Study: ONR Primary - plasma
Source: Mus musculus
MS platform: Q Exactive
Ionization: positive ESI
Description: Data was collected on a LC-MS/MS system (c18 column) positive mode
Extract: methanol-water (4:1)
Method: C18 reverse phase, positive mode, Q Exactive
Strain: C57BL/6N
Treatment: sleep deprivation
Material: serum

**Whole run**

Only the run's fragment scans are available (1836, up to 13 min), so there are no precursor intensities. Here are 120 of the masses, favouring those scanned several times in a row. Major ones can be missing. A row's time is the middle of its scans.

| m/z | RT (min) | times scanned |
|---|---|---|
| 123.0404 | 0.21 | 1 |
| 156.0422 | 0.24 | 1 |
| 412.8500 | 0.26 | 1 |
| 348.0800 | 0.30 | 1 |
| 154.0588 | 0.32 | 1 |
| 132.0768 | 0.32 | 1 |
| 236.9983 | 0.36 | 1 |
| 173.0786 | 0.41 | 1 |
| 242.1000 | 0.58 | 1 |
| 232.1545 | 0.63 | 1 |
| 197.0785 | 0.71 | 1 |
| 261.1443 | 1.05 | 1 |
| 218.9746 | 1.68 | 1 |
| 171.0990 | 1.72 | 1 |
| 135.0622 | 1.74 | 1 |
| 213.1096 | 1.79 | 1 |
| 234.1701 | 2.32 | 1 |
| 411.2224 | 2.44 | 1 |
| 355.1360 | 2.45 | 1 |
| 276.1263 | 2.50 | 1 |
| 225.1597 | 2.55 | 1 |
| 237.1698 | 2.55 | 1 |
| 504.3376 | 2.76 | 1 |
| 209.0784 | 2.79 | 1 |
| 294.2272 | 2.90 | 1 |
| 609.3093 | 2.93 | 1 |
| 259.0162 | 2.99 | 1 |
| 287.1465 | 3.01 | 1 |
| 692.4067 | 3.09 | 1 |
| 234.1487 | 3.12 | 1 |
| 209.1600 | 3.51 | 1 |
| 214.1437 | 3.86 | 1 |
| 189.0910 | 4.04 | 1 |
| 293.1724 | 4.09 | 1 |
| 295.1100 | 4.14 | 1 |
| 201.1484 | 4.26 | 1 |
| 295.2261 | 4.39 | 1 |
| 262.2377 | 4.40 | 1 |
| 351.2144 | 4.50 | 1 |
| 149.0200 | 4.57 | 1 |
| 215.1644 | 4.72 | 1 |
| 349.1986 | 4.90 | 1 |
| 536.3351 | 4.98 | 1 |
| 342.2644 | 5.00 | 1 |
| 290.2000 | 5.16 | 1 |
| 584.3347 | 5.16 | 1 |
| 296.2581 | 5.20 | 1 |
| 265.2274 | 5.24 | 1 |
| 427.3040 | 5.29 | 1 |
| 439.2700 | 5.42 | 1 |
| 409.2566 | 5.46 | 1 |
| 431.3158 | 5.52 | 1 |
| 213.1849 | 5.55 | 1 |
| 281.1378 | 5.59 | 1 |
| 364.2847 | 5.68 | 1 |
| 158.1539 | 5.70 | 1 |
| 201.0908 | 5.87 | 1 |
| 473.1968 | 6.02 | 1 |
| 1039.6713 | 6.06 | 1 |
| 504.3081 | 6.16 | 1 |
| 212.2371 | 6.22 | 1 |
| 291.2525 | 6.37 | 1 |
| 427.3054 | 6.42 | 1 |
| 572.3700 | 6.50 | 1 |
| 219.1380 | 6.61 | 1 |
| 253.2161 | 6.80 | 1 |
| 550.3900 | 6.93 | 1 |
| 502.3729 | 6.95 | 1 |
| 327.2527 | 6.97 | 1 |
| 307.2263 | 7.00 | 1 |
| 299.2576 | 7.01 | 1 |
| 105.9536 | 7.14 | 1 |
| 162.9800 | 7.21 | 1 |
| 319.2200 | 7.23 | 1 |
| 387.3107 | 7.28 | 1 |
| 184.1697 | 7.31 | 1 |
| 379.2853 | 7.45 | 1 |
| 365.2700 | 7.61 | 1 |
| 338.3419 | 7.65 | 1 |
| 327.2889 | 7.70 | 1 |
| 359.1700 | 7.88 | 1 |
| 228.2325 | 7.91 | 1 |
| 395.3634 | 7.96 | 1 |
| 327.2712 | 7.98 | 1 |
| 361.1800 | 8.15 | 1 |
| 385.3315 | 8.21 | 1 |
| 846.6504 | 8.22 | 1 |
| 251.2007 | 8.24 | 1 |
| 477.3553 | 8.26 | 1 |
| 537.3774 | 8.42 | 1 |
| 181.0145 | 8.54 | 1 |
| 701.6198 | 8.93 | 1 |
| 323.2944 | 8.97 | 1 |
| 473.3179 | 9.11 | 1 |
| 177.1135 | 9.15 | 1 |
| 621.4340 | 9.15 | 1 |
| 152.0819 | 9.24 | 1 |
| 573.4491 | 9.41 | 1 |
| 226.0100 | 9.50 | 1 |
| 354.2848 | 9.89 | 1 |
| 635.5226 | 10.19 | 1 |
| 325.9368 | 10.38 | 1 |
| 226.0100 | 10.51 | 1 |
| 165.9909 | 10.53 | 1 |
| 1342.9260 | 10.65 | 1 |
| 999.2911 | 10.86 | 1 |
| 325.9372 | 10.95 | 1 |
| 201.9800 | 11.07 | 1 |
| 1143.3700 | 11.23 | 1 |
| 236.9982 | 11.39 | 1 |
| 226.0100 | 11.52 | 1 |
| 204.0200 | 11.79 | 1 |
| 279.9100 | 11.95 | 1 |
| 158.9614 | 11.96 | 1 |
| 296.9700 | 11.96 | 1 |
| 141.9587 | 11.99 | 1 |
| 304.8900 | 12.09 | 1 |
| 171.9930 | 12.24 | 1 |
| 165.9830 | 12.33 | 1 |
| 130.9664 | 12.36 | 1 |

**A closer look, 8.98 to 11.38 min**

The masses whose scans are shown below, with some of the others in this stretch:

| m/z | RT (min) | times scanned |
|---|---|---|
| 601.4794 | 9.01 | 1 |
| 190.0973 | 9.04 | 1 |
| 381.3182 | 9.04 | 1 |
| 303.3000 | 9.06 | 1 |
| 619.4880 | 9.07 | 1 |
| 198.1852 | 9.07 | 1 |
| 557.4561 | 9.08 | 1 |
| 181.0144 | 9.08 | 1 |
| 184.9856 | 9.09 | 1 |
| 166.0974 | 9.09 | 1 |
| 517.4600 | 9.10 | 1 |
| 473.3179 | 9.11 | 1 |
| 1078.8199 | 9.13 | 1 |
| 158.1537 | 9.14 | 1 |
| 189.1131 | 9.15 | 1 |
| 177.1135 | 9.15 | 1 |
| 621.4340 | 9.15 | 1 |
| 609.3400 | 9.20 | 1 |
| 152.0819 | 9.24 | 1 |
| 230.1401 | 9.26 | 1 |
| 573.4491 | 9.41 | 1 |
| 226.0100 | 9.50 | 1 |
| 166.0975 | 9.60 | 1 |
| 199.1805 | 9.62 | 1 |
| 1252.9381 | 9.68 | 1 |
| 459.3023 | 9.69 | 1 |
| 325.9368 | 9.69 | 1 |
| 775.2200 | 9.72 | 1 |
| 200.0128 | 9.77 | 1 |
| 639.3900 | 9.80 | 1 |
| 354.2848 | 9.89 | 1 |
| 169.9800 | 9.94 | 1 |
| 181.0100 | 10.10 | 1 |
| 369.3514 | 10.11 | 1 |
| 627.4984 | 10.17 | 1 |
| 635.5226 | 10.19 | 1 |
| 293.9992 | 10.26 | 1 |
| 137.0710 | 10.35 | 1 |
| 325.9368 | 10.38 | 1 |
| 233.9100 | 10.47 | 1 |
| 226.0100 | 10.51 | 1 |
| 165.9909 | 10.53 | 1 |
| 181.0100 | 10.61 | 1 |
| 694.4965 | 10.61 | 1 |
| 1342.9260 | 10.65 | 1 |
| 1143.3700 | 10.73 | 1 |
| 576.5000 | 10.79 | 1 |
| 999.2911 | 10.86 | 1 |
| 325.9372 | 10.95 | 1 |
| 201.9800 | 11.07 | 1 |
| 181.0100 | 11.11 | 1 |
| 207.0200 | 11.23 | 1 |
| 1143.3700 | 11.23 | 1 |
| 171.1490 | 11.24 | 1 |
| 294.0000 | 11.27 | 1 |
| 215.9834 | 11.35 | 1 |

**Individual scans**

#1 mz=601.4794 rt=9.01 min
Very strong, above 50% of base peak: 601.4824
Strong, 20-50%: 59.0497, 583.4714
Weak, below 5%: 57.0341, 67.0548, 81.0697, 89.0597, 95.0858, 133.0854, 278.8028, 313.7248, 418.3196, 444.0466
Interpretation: Best ion formula, uncertain: C36H66NaO5+.
Fragment ions:
57.0341 C3H5O+
59.0497 C3H7O+
67.0548 C5H7+
81.0697 C6H9+
95.0858 C7H11+
583.4714 C36H64NaO4+ (loss of H2O)
601.4824 C36H66NaO5+ (precursor)

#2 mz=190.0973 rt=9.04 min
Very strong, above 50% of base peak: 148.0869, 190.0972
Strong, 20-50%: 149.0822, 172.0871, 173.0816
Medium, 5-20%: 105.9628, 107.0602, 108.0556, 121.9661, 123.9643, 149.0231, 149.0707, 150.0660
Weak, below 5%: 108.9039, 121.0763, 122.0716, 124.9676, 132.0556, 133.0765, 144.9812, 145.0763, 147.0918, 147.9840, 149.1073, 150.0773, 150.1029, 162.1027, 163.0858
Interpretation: C10H12N3O+; most likely C10H11N3O as [M+H]+. No structure assigned.
Fragment ions:
107.0602 C6H7N2+ (loss of C4H5NO)
108.0556 C5H6N3+ (loss of C5H6O)
121.0763 C7H9N2+ (loss of C3H3NO)
122.0716 C6H8N3+ (loss of C4H4O)
133.0765 C8H9N2+ (loss of C2H3NO)
145.0763 C9H9N2+ (loss of CH3NO)
148.0869 C8H10N3+ (loss of C2H2O)
149.0707 C8H9N2O+ (loss of C2H3N)
150.0660 C7H8N3O+ (loss of C3H4)
162.1027 C9H12N3+ (loss of CO)
172.0871 C10H10N3+ (loss of H2O)
190.0972 C10H12N3O+ (precursor)
Chance of each structure for C10H11N3O [M+H]+:
Cc1cc(C)n2c(=O)cc(C)nc2n1 (in silico): 10%
not listed: 90%

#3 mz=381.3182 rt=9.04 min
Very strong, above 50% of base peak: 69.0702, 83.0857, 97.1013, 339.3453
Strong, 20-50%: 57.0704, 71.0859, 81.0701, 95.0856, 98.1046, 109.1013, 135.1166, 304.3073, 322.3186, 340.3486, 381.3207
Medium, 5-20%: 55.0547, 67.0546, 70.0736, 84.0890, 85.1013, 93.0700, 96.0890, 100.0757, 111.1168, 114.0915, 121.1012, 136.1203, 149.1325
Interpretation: Fragments with one fitting formula: 149.1325 C11H17+, 135.1166 C10H15+, 121.1012 C9H13+, 114.0915 C6H12NO+, 111.1168 C8H15+, 109.1013 C8H13+, 100.0757 C5H10NO+, 97.1013 C7H13+, 95.0856 C7H11+, 93.0700 C7H9+, 85.1013 C6H13+, 83.0857 C6H11+, 81.0701 C6H9+, 71.0859 C5H11+, 69.0702 C5H9+, 67.0546 C5H7+, 57.0704 C4H9+, 55.0547 C4H7+.

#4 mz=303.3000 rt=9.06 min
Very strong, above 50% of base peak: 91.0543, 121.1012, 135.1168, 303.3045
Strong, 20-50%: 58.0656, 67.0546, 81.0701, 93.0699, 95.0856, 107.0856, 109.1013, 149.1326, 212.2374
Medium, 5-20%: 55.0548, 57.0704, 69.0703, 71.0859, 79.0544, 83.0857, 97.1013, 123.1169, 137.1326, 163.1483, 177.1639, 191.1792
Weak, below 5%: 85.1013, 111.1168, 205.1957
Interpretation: Candidate ion formulas, none certain: C17H39N2O2+, score 0.34. Mass differences fit C3H9NO2 to 212.2374. Fragments with one fitting formula: 97.1013 C7H13+, 95.0856 C7H11+, 93.0699 C7H9+, 91.0543 C7H7+, 85.1013 C6H13+, 83.0857 C6H11+, 81.0701 C6H9+, 79.0544 C6H7+, 71.0859 C5H11+, 69.0703 C5H9+, 67.0546 C5H7+, 58.0656 C3H8N+, 57.0704 C4H9+, 55.0548 C4H7+.

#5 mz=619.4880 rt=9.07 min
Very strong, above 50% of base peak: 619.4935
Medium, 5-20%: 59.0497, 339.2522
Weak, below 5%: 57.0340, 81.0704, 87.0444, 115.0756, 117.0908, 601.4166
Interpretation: Best ion formula, uncertain: C36H68NaO6+. This scan alone may not settle the call.
Fragment ions:
57.0340 C3H5O+
59.0497 C3H7O+
81.0704 C6H9+
87.0444 C4H7O2+
115.0756 C6H11O2+
117.0908 C6H13O2+
339.2522 C20H35O4+
619.4935 C36H68NaO6+ (precursor)

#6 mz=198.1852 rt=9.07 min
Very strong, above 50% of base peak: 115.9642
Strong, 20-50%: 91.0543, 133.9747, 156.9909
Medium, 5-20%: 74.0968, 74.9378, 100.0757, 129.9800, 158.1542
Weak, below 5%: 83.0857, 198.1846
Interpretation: Composition C12H24NO+; not identified further. This scan alone may not settle the call. Much of the strong signal is not assigned to this ion.

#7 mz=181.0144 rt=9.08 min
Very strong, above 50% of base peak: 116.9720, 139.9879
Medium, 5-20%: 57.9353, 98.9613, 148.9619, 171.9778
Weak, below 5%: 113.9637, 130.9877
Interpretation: Likely inorganic or metal-containing ion.

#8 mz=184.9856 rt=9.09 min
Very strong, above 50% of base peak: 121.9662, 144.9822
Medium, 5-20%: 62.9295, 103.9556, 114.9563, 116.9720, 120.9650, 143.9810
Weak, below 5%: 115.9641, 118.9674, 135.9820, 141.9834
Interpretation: Likely inorganic or metal-containing ion.

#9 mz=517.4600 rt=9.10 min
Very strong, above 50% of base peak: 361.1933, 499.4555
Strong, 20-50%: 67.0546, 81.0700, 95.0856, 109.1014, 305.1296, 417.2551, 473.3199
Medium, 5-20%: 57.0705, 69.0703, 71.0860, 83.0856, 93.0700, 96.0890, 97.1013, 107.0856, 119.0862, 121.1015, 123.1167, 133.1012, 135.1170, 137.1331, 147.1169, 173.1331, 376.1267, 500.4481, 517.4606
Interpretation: Fragments with one fitting formula: 173.1331 C13H17+, 147.1169 C11H15+, 137.1331 C10H17+, 135.1170 C10H15+, 133.1012 C10H13+, 123.1167 C9H15+, 121.1015 C9H13+, 119.0862 C9H11+, 109.1014 C8H13+, 107.0856 C8H11+, 97.1013 C7H13+, 95.0856 C7H11+, 93.0700 C7H9+, 83.0856 C6H11+, 81.0700 C6H9+, 71.0860 C5H11+, 69.0703 C5H9+, 67.0546 C5H7+, 57.0705 C4H9+.

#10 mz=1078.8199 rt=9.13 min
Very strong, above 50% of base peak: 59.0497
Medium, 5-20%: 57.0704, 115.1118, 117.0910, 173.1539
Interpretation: Fragments with one fitting formula: 173.1539 C10H21O2+, 117.0910 C6H13O2+, 115.1118 C7H15O+, 59.0497 C3H7O+, 57.0704 C4H9+.

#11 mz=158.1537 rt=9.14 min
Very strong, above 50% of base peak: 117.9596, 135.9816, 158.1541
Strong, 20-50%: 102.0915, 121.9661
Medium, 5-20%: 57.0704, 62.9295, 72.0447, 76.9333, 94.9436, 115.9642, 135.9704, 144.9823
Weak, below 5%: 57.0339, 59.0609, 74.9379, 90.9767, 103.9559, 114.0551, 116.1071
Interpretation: C9H20NO+; most likely C9H19NO as [M+H]+. No structure assigned.

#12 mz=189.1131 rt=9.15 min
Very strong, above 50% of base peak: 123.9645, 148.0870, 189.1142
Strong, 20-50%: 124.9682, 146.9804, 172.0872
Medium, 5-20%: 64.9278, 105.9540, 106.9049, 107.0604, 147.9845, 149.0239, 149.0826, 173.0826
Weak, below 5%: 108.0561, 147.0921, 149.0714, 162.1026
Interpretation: Composition C10H13N4+; not identified further. This scan alone may not settle the call.

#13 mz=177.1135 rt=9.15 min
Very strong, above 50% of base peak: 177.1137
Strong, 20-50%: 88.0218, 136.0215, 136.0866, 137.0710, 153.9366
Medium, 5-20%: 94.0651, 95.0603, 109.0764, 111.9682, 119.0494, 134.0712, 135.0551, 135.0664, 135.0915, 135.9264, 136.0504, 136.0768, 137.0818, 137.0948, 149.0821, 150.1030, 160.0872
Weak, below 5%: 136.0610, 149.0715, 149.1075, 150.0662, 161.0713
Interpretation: Best ion formula, uncertain: C9H13N4+. This scan alone may not settle the call.

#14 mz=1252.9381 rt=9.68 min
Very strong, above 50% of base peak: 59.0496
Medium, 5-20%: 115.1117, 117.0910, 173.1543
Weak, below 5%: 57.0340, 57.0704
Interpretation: Fragments with one fitting formula: 173.1543 C10H21O2+, 117.0910 C6H13O2+, 115.1117 C7H15O+, 59.0496 C3H7O+.

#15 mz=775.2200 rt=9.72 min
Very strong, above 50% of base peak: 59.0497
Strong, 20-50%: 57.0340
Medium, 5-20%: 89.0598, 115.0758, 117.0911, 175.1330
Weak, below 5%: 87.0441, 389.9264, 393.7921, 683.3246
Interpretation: Fragments with one fitting formula: 117.0911 C6H13O2+, 115.0758 C6H11O2+, 89.0598 C4H9O2+, 59.0497 C3H7O+, 57.0340 C3H5O+.

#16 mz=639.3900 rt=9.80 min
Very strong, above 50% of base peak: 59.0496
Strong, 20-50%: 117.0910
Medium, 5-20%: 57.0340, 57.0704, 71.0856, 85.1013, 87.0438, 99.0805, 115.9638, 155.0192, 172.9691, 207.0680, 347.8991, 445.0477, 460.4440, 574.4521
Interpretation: Candidate ion formulas, none certain: C38H55O8+, score 0.43. Fragments with one fitting formula: 117.0910 C6H13O2+, 99.0805 C6H11O+, 87.0438 C4H7O2+, 85.1013 C6H13+, 71.0856 C5H11+, 59.0496 C3H7O+, 57.0704 C4H9+, 57.0340 C3H5O+.

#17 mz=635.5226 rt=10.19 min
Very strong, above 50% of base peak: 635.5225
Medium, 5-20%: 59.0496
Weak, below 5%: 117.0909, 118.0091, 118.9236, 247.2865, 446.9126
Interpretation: Fragments with one fitting formula: 117.0909 C6H13O2+, 59.0496 C3H7O+.

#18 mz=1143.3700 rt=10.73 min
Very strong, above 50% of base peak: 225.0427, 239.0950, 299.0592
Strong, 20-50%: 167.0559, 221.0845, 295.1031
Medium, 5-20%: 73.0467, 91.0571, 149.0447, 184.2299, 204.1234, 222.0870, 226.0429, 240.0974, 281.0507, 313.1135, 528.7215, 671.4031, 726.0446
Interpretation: Likely siloxane background ion.

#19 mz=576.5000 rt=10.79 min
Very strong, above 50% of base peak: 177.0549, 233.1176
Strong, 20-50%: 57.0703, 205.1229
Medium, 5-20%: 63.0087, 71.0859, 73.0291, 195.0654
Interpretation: C36H66NO4+; most likely C36H62O4 as [M+NH4]+. No structure assigned.
Fragment ions:
57.0703 C4H9+
63.0087 CH3O3+
71.0859 C5H11+
73.0291 C3H5O2+
177.0549 C10H9O3+
195.0654 C10H11O4+
205.1229 C13H17O2+
233.1176 C14H17O3+

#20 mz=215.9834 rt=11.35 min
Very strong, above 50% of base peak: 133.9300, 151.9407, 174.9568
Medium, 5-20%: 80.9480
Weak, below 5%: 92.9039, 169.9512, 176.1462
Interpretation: Likely inorganic or metal-containing ion.

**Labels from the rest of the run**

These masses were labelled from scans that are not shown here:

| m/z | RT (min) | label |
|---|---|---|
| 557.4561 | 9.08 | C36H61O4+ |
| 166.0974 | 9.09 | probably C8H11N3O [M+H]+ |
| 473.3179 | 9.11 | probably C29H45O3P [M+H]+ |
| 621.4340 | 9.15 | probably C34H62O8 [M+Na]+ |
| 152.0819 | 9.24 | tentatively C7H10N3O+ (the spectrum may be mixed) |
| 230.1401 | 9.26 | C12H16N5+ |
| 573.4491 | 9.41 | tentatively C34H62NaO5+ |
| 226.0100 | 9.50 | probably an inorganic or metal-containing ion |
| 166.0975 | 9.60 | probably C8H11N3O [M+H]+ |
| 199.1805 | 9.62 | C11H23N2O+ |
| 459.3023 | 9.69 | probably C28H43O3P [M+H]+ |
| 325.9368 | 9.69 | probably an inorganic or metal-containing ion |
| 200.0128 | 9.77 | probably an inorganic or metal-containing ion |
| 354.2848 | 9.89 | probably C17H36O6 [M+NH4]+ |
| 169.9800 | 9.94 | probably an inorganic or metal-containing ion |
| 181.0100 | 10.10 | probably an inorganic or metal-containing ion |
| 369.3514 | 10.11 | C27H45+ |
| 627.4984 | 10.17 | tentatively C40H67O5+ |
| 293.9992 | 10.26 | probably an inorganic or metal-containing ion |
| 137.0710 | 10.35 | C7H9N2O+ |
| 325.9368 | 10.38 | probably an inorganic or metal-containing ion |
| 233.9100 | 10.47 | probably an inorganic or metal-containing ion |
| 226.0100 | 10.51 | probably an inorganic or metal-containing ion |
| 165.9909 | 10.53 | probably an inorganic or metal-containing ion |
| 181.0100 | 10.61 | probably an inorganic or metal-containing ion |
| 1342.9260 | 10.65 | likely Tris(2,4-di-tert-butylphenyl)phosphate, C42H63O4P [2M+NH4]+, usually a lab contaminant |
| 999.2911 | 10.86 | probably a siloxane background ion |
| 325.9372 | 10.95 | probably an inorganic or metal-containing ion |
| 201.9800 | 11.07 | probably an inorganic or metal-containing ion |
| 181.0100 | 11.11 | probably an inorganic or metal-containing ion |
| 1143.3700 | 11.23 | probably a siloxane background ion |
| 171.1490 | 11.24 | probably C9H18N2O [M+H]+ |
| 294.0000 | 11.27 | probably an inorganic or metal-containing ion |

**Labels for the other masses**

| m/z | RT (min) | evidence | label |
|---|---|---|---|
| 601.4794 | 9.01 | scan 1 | tentatively C36H66NaO5+ |
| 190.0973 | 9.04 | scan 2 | probably C10H11N3O [M+H]+ |
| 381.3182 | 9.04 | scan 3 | unassigned |
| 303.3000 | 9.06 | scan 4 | unassigned |
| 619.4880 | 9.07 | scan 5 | tentatively C36H68NaO6+ |
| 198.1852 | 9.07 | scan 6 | probably C12H24NO+ (the spectrum may be mixed) |
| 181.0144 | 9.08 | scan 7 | probably an inorganic or metal-containing ion |
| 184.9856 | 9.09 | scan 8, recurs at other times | probably an inorganic or metal-containing ion (perhaps background, or a peak's tail) |
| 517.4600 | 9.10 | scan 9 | unassigned |
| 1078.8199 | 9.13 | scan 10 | unassigned |
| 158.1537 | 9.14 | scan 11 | probably C9H19NO [M+H]+ |
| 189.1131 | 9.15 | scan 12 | probably C10H13N4+ |
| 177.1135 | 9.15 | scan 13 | tentatively C9H13N4+ |
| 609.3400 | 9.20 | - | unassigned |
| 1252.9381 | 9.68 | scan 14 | unassigned |
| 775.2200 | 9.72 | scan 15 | unassigned |
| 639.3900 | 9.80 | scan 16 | unassigned |
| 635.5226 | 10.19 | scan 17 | unassigned |
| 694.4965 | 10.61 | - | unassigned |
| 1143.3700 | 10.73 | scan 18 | probably a siloxane background ion |
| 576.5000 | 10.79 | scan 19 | probably C36H62O4 [M+NH4]+ |
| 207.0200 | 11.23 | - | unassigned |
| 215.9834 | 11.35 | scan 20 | probably an inorganic or metal-containing ion |